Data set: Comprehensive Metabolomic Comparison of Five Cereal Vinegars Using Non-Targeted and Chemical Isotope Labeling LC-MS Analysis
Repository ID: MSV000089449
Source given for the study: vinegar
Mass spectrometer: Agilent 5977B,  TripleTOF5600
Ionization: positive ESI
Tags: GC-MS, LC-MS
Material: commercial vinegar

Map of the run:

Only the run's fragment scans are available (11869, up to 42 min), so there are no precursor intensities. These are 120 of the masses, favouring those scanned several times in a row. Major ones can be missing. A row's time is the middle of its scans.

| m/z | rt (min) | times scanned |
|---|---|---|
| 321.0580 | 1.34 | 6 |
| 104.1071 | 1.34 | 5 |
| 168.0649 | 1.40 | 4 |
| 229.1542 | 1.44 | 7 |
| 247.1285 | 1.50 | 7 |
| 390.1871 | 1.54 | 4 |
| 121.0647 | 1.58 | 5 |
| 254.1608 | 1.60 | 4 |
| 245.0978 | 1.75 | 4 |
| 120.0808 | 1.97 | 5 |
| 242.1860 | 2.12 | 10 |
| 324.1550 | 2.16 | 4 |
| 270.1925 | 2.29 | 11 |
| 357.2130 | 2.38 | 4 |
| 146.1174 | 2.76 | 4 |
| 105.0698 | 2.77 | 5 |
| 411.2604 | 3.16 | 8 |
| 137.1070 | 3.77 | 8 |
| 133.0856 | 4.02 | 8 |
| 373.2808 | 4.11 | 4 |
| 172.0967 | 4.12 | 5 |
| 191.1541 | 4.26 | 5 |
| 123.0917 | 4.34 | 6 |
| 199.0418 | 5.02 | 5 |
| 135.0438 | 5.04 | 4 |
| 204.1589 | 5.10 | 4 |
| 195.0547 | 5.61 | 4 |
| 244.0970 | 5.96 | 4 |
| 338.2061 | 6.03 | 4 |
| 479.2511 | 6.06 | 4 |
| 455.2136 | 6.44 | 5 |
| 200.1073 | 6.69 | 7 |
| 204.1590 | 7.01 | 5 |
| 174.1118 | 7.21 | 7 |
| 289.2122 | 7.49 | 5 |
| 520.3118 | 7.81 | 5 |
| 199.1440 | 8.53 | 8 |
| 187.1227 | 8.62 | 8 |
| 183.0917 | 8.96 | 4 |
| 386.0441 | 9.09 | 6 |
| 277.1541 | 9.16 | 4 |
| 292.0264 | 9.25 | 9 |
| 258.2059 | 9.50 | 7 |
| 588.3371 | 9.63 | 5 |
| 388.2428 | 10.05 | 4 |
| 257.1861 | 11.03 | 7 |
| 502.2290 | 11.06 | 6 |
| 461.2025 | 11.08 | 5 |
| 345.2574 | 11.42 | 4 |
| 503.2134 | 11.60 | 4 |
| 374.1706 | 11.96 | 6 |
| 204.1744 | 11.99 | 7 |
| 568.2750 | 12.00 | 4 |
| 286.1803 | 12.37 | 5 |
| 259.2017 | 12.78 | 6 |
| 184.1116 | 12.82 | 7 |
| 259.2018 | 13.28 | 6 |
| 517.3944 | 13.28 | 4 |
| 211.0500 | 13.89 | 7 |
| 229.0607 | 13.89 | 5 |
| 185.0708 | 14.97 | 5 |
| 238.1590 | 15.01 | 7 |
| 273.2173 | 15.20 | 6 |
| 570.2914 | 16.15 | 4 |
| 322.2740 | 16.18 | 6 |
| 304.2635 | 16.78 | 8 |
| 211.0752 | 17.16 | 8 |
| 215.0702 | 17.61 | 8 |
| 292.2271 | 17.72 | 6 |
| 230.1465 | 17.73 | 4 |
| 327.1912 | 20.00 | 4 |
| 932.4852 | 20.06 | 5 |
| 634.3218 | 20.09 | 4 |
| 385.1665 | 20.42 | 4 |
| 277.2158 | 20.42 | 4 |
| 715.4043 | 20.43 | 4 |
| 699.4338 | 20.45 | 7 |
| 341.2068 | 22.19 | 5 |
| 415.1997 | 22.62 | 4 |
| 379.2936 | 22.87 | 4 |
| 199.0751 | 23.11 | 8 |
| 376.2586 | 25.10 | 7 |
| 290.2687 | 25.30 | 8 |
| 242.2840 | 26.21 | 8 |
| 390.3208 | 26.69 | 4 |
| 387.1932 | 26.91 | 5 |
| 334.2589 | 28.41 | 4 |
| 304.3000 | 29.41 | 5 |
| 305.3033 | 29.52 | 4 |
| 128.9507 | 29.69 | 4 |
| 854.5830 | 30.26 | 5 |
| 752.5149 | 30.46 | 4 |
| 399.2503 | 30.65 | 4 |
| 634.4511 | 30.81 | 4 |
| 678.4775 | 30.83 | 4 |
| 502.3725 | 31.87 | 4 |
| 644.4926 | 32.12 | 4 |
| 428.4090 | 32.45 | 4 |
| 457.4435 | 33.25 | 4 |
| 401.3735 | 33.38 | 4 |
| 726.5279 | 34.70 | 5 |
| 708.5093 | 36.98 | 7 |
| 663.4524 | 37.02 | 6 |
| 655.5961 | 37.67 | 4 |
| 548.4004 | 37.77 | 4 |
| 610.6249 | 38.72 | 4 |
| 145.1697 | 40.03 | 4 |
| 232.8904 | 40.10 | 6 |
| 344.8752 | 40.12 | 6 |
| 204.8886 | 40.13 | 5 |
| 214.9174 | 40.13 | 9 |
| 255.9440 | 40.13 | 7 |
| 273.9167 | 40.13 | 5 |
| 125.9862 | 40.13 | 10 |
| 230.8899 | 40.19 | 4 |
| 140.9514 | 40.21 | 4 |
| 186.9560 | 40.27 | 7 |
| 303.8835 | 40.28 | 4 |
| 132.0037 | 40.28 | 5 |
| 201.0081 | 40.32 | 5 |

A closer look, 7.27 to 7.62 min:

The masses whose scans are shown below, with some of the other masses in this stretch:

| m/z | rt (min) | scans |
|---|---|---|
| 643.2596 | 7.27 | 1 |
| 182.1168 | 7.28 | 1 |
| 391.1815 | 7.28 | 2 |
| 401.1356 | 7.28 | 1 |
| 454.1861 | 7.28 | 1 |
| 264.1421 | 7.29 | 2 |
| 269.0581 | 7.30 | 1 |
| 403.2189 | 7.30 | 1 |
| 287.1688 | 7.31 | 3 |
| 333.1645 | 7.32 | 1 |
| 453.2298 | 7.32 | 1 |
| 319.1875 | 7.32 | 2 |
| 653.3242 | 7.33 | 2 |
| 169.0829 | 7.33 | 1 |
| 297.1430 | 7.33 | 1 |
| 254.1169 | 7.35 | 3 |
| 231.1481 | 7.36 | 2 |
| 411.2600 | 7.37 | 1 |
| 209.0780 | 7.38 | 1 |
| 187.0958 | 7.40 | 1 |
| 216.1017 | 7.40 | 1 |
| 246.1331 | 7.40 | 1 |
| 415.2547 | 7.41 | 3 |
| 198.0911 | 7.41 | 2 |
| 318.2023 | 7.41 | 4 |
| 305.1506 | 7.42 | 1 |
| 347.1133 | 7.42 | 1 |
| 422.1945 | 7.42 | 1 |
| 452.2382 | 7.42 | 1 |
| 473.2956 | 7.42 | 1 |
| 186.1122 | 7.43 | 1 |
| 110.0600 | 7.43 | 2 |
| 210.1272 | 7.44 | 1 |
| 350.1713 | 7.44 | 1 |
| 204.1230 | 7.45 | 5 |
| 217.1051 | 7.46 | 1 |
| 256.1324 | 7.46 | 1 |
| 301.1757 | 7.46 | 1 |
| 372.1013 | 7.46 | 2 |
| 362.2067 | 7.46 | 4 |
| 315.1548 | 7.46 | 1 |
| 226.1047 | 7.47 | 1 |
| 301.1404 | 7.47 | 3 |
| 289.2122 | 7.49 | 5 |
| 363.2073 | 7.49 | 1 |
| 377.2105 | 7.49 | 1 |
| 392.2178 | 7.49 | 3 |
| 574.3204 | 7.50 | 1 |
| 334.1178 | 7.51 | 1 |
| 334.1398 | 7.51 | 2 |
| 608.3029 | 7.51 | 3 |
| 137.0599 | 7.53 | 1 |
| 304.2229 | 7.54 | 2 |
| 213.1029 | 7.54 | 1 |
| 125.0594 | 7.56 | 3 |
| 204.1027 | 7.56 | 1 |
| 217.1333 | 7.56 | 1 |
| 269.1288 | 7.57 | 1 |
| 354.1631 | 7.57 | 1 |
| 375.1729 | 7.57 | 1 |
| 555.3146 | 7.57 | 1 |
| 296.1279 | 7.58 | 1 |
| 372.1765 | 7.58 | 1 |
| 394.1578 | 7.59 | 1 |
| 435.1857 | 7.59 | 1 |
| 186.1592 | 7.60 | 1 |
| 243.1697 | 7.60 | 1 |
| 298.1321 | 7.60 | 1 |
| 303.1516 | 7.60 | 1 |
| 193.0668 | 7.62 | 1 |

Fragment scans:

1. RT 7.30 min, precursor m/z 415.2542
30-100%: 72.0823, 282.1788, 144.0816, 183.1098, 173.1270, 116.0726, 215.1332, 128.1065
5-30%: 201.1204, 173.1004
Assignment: Small ions: 144.0816 C10H10N+.

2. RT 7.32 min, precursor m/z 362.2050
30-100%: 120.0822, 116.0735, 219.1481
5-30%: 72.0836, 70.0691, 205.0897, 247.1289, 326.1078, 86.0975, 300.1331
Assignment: Best ion formula, uncertain: C19H28N3O4+. This scan alone may not settle the call.

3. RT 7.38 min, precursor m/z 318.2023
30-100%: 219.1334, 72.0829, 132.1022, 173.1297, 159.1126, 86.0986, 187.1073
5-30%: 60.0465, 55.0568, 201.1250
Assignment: C14H28N3O5+; most likely C14H27N3O5 as [M+H]+. No structure assigned. Confidence 0.99.
Annotated peaks:
132.1022 C6H14NO2+
159.1126 C7H15N2O2+
173.1297 C8H17N2O2+
187.1073 C8H15N2O3+
201.1250 C9H17N2O3+
219.1334 C9H19N2O4+

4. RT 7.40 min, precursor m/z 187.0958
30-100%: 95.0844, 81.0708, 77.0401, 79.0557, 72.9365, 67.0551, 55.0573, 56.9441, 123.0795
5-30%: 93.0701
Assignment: C9H15O4+; most likely C9H14O4 as [M+H]+. No structure assigned. Confidence 0.96.
Annotated peaks:
67.0551 C5H7+
81.0708 C6H9+
93.0701 C7H9+
95.0844 C7H11+
123.0795 C8H11O+

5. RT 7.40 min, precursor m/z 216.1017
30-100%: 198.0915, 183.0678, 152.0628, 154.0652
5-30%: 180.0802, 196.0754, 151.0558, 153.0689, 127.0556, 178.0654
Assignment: C13H14NO2+; most likely C13H13NO2 as [M+H]+. No structure assigned. Confidence 1.00.
Annotated peaks:
127.0556 C10H7+
154.0652 C11H8N+
180.0802 C13H10N+
198.0915 C13H12NO+

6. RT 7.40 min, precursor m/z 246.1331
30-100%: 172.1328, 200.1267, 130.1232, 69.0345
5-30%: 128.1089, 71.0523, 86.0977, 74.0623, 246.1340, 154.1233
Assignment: C11H20NO5+; most likely C11H19NO5 as [M+H]+. No structure assigned. Confidence 0.98. Class: Carboxylic acids and derivatives.
Annotated peaks:
69.0345 C4H5O+
86.0977 C5H12N+
130.1232 C7H16NO+
154.1233 C9H16NO+
172.1328 C9H18NO2+
200.1267 C10H18NO3+
246.1340 C11H20NO5+ precursor

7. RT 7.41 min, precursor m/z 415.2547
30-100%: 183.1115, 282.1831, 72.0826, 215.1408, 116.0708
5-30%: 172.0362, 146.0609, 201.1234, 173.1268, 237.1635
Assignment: C19H35N4O6+; most likely C19H34N4O6 as [M+H]+. No structure assigned. Confidence 0.97.
Annotated peaks:
116.0708 C5H10NO2+
146.0609 C9H8NO+
172.0362 C5H6N3O4+
183.1115 C9H15N2O2+
201.1234 C9H17N2O3+
215.1408 C10H19N2O3+
Chance of each structure for C19H34N4O6 [M+H]+:
CC(C)C(N)C(=O)NC(C(=O)NC(C(=O)N1CCCC1C(=O)O)C(C)C)C(C)O (in silico), p=0.10
other, p=0.90

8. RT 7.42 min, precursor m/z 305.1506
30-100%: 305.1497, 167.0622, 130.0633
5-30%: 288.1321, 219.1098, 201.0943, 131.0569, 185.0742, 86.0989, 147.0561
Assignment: Not annotated.

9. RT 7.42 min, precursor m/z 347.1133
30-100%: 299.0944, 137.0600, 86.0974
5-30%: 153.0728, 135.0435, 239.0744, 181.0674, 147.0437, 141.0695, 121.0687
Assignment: Small ions: 86.0974 C5H12N+. Often a marker: 86.0974 (leucine or isoleucine immonium); isomers are possible.

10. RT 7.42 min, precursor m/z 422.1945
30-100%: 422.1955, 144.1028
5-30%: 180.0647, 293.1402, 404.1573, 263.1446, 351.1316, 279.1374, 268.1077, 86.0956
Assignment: Small ions: 144.1028 C7H14NO2+, 86.0956 C5H12N+. Often a marker: 86.0956 (leucine or isoleucine immonium); isomers are possible.

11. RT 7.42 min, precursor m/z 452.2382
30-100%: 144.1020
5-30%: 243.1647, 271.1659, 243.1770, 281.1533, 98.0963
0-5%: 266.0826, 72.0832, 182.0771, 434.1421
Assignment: C22H34N3O7+; most likely C22H33N3O7 as [M+H]+. No structure assigned. Confidence 0.96.
Annotated peaks:
98.0963 C6H12N+
144.1020 C7H14NO2+
271.1659 C13H23N2O4+
281.1533 C19H21O2+

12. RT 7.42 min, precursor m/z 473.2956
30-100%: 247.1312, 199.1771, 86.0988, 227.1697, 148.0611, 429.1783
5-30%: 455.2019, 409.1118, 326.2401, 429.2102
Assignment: C22H41N4O7+; most likely C22H40N4O7 as [M+H]+. No structure assigned.

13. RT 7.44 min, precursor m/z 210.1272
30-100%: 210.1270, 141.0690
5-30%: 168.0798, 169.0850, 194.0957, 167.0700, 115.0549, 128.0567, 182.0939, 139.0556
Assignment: The ion is C15H16N+. Confidence 1.00.
Annotated peaks:
115.0549 C9H7+
139.0556 C11H7+
141.0690 C11H9+
168.0798 C12H10N+
194.0957 C14H12N+
210.1270 C15H16N+ precursor
Chance of each structure for C15H15N [M+H]+:
Centanafadine, c1ccc2cc(C34CNCC3C4)ccc2c1, p=0.35
other, p=0.65

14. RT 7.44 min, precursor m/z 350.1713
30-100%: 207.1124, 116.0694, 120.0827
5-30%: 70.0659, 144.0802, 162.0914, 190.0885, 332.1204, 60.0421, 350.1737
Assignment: C17H24N3O5+; most likely C17H23N3O5 as [M+H]+. No structure assigned. Confidence 0.97.
Annotated peaks:
70.0659 C4H8N+
144.0802 C10H10N+
162.0914 C10H12NO+
207.1124 C11H15N2O2+
350.1737 C17H24N3O5+ precursor
Chance of each structure for C17H23N3O5 [M+H]+:
Ser-Phe-Pro, NC(CO)C(=O)NC(Cc1ccccc1)C(=O)N1CCCC1C(=O)O, p=0.38
Phe-Ser-Pro, NC(Cc1ccccc1)C(=O)NC(CO)C(=O)N1CCCC1C(=O)O, p=0.09
other, p=0.53

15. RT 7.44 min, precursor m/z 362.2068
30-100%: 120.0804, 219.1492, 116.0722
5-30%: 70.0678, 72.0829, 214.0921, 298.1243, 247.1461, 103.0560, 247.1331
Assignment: C19H28N3O4+; most likely C19H27N3O4 as [M+H]+. No structure assigned. Confidence 0.96.
Annotated peaks:
120.0804 C8H10N+
219.1492 C13H19N2O+
247.1331 C15H19O3+
247.1461 C14H19N2O2+
Chance of each structure for C19H27N3O4 [M+H]+:
Phe-Val-Pro, CC(C)C(NC(=O)C(N)Cc1ccccc1)C(=O)N1CCCC1C(=O)O, p=0.59
other, p=0.41

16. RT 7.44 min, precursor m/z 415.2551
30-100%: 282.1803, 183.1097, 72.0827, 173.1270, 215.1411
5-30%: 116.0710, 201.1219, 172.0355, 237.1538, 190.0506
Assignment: C19H35N4O6+; most likely C19H34N4O6 as [M+H]+. No structure assigned. Confidence 0.98.
Annotated peaks:
116.0710 C5H10NO2+
172.0355 C5H6N3O4+
183.1097 C4H15N4O4+
190.0506 C10H8NO3+
282.1803 C14H24N3O3+
Chance of each structure for C19H34N4O6 [M+H]+:
CC(C)C(N)C(=O)NC(C(=O)NC(C(=O)N1CCCC1C(=O)O)C(C)C)C(C)O (in silico), p=0.10
other, p=0.90

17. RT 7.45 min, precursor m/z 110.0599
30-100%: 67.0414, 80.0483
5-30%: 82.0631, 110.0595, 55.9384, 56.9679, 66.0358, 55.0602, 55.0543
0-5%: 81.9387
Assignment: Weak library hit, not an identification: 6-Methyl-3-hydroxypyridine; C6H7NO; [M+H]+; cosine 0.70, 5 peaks. Ranked ion formulas (unconfirmed): C6H8NO+ 0.64. If right, neutral C6H7NO, [M+H]+. If C6H8NO+: assigned product ions: 80.0483 C5H6N+, 55.0543 C4H7+.

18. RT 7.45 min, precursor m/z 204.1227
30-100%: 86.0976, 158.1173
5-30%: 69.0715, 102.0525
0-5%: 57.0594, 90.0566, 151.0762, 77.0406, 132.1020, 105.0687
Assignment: The ion is C9H18NO4+. Confidence 1.00.
Annotated peaks:
86.0976 C5H12N+
158.1173 C8H16NO2+

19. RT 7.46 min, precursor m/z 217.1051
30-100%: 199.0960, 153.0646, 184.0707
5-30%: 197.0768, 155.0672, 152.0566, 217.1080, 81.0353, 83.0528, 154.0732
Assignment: Neutral losses: H2O to 199.0960.

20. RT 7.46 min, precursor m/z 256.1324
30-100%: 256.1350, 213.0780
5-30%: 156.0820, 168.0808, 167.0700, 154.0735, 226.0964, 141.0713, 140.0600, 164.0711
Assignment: C16H18NO2+; most likely C16H17NO2 as [M+H]+. No structure assigned. Confidence 0.91.
Annotated peaks:
156.0820 C11H10N+
164.0711 C9H10NO2+
168.0808 C12H10N+
256.1350 C16H18NO2+ precursor

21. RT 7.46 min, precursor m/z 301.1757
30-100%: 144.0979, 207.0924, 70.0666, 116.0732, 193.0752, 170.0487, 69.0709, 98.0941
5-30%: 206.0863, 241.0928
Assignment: The ion is C14H25N2O5+. Another ion of the same compound would help confirm this. Much of the strong signal is not assigned to this ion.

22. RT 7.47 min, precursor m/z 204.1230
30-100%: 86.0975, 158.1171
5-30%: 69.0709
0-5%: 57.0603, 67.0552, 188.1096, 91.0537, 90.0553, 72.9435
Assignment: The ion is C9H18NO4+. Confidence 1.00.
Annotated peaks:
69.0709 C5H9+
86.0975 C5H12N+
158.1171 C8H16NO2+

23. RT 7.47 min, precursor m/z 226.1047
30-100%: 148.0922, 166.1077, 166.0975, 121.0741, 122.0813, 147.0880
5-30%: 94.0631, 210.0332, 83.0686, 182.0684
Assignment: Neutral losses: C5H8O4 to 94.0631. Small ions: 122.0813 C4H12NO3+.

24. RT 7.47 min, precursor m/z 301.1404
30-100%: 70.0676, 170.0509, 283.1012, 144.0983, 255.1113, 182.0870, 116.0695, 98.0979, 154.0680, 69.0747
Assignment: Small ions: 116.0695 C5H10NO2+.

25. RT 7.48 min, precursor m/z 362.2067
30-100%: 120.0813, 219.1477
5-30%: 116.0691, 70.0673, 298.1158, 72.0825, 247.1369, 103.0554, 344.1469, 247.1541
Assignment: C19H28N3O4+; most likely C19H27N3O4 as [M+H]+. No structure assigned. This scan alone may not settle the call. Confidence 0.93.
Annotated peaks:
103.0554 C8H7+
120.0813 C8H10N+
219.1477 C13H19N2O+
Chance of each structure for C19H27N3O4 [M+H]+:
Phe-Val-Pro, CC(C)C(NC(=O)C(N)Cc1ccccc1)C(=O)N1CCCC1C(=O)O, p=0.08
Val-Phe-Pro, CC(C)C(N)C(=O)NC(Cc1ccccc1)C(=O)N1CCCC1C(=O)O, p=0.06
other, p=0.86

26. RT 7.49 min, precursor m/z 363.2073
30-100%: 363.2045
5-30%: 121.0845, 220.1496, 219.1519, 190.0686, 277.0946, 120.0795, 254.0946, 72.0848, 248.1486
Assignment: Best ion formula, uncertain: C19H28N3O4+. What was isolated is the M+1 isotope of that ion.

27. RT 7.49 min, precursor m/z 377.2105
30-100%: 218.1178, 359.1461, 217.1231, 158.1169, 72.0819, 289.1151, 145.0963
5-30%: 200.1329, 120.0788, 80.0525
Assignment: Small ions: 145.0963 C6H13N2O2+, 72.0819 C4H10N+.

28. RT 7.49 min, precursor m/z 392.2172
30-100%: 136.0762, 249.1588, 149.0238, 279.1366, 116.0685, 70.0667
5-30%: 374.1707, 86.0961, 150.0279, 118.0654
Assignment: C20H30N3O5+; most likely C20H29N3O5 as [M+H]+. No structure assigned. Confidence 0.78.
Annotated peaks:
86.0961 C5H12N+
118.0654 C8H8N+
136.0762 C8H10NO+
149.0238 C8H5O3+
249.1588 C14H21N2O2+
Chance of each structure for C20H29N3O5 [M+H]+:
Leu-Tyr-Pro, CC(C)CC(N)C(=O)NC(Cc1ccc(O)cc1)C(=O)N1CCCC1C(=O)O, p=0.15
Tyr-Leu-Pro, CC(C)CC(NC(=O)C(N)Cc1ccc(O)cc1)C(=O)N1CCCC1C(=O)O, p=0.13
Ile-Tyr-Pro, CCC(C)C(N)C(=O)NC(Cc1ccc(O)cc1)C(=O)N1CCCC1C(=O)O, p=0.11
Tyr-Ile-Pro, CCC(C)C(NC(=O)C(N)Cc1ccc(O)cc1)C(=O)N1CCCC1C(=O)O, p=0.10
other, p=0.51

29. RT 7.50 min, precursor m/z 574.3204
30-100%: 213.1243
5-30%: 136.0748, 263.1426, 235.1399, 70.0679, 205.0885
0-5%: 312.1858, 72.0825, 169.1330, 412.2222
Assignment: C29H44N5O7+; most likely C29H43N5O7 as [M+H]+. No structure assigned. Confidence 0.97. Class: Polypeptides.
Annotated peaks:
136.0748 C8H10NO+
213.1243 C10H17N2O3+
235.1399 C8H19N4O4+
263.1426 C19H19O+
312.1858 C10H26N5O6+

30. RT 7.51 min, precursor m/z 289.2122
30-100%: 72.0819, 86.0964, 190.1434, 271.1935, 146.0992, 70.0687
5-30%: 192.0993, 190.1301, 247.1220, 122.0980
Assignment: Best ion formula, uncertain: C14H29N2O4+.

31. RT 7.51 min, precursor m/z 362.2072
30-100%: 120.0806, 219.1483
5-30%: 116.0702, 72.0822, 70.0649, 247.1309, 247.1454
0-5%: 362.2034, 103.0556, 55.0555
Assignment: C19H28N3O4+; most likely C19H27N3O4 as [M+H]+. No structure assigned. Confidence 0.98. Class: Carboxylic acids and derivatives.
Annotated peaks:
70.0649 C4H8N+
116.0702 C5H10NO2+
120.0806 C8H10N+
219.1483 C13H19N2O+
247.1454 C14H19N2O2+
362.2034 C19H28N3O4+ precursor
Chance of each structure for C19H27N3O4 [M+H]+:
Phe-Val-Pro, CC(C)C(NC(=O)C(N)Cc1ccccc1)C(=O)N1CCCC1C(=O)O, p=0.60
other, p=0.40

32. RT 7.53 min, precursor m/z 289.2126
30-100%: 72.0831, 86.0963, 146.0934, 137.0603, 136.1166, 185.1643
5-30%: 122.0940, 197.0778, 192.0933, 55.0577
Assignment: The ion is C14H29N2O4+. This scan alone may not settle the call.

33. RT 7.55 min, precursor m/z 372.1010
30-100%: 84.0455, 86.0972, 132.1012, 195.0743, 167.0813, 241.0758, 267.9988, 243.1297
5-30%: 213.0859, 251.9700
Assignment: Ranked ion formulas (unconfirmed): C16H17F3N3O2S+ 0.89. If C16H17F3N3O2S+: peaks explained: 267.9988 C10H4F2N3O2S+, 241.0758 C14H10FN2O+, 167.0813 C8H11N2O2+, 132.1012 C6H14NO2+, 86.0972 C5H12N+, 84.0455 C4H6NO+.

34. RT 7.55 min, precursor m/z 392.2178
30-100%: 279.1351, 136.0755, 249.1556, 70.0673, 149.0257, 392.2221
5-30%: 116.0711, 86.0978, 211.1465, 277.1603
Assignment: [M+H]+ of C20H29N3O5; a weak lead is Tyr-Leu-Pro, CC(C)CC(NC(=O)C(N)Cc1ccc(O)cc1)C(=O)N1CCCC1C(=O)O or something close to it. Confidence 0.51. Class: Carboxylic acids and derivatives.
Annotated peaks:
116.0711 C5H10NO2+
136.0755 C8H10NO+
279.1351 C14H19N2O4+
392.2221 C20H30N3O5+ precursor

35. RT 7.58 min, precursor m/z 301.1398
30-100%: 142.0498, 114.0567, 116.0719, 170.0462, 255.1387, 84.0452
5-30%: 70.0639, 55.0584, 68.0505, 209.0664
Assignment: Small ions: 142.0498 C6H8NO3+, 116.0719 C5H10NO2+, 84.0452 C4H6NO+, 70.0639 C4H8N+, 68.0505 C4H6N+. Often a marker: 84.0452 (glutamate or glutamine fragment), 70.0639 (proline immonium); isomers are possible.

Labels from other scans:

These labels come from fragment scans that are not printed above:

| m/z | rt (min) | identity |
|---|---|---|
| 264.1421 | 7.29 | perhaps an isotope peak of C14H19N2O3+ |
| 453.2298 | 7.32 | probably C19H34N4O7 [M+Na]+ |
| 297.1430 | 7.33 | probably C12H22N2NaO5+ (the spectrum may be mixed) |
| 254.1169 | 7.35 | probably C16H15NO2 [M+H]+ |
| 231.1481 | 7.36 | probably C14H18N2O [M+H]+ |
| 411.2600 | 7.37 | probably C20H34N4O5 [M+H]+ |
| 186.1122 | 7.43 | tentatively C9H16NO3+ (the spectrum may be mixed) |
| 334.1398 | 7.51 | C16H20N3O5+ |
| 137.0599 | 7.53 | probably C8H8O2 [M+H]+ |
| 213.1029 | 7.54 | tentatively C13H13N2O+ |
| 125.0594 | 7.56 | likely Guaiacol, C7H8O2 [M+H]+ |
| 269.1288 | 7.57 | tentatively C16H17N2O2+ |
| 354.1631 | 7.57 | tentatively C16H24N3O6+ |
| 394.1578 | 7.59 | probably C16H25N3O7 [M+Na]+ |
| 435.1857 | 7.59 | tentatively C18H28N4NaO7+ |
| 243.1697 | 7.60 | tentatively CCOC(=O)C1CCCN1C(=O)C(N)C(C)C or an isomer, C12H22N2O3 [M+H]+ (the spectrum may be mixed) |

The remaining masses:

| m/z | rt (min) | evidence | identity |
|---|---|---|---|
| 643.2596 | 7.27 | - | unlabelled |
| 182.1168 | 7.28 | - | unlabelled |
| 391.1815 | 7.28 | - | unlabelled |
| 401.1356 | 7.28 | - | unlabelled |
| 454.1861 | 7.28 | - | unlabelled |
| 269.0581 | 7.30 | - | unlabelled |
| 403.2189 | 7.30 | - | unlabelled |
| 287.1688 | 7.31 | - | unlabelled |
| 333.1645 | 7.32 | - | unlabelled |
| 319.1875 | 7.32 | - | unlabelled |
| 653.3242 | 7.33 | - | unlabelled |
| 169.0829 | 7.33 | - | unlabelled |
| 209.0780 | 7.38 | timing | probably [M+Na]+ of the molecule that gives 187.0958 (C9H14O4) |
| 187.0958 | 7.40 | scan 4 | probably C9H14O4 [M+H]+ |
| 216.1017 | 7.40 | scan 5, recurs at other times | probably C13H13NO2 [M+H]+ (perhaps background, or a peak's tail) |
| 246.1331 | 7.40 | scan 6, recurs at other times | probably C11H19NO5 [M+H]+ (perhaps background, or a peak's tail) |
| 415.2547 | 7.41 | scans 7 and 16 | probably C19H34N4O6 [M+H]+ |
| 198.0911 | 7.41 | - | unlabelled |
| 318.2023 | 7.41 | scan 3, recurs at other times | probably C14H27N3O5 [M+H]+ (perhaps background, or a peak's tail) |
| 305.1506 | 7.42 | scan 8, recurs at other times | unlabelled (perhaps background, or a peak's tail) |
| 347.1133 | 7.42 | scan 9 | unlabelled |
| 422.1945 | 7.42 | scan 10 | unlabelled |
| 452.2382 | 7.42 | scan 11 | probably C22H33N3O7 [M+H]+ |
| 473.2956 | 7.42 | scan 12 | probably C22H40N4O7 [M+H]+ |
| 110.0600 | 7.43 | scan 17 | unlabelled |
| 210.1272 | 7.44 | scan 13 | C15H16N+ |
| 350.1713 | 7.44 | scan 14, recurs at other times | probably C17H23N3O5 [M+H]+ (perhaps background, or a peak's tail) |
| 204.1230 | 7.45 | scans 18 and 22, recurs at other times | C9H18NO4+ (perhaps background, or a peak's tail) |
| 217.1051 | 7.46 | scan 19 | unlabelled |
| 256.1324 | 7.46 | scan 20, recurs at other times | probably C16H17NO2 [M+H]+ (perhaps background, or a peak's tail) |
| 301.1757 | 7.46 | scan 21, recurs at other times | probably C14H25N2O5+ (the spectrum may be mixed) (perhaps background, or a peak's tail) |
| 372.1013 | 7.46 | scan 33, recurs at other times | unlabelled (perhaps background, or a peak's tail) |
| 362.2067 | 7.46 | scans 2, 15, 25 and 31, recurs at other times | probably C19H27N3O4 [M+H]+ (perhaps background, or a peak's tail) |
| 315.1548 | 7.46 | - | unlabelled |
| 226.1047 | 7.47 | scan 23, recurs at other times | unlabelled (perhaps background, or a peak's tail) |
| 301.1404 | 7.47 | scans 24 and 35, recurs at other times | unlabelled (perhaps background, or a peak's tail) |
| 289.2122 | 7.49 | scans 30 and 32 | tentatively C14H29N2O4+ |
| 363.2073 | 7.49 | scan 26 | perhaps an isotope peak of C19H28N3O4+ |
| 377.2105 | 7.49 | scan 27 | unlabelled |
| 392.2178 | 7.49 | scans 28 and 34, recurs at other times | tentatively Tyr-Leu-Pro or an isomer, C20H29N3O5 [M+H]+ (perhaps background, or a peak's tail) |
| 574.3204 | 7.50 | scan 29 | probably C29H43N5O7 [M+H]+ |
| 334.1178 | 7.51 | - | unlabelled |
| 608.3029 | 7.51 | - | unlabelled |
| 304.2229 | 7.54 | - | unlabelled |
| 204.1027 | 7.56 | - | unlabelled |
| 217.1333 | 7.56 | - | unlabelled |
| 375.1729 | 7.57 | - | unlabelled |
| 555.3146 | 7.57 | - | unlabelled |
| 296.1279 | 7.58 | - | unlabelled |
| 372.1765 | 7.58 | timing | probably [M+H]+ of the molecule that gives 394.1578 (C16H25N3O7) |
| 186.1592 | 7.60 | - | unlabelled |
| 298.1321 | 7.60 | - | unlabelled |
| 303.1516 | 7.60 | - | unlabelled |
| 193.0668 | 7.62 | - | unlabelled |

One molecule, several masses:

- At 7.40 min, 2 masses probably come from one molecule, C9H14O4: 187.0958 [M+H]+ and 209.0780 [M+Na]+.
- At 7.59 min, 2 masses probably come from one molecule, C16H25N3O7: 394.1578 [M+Na]+ and 372.1765 [M+H]+.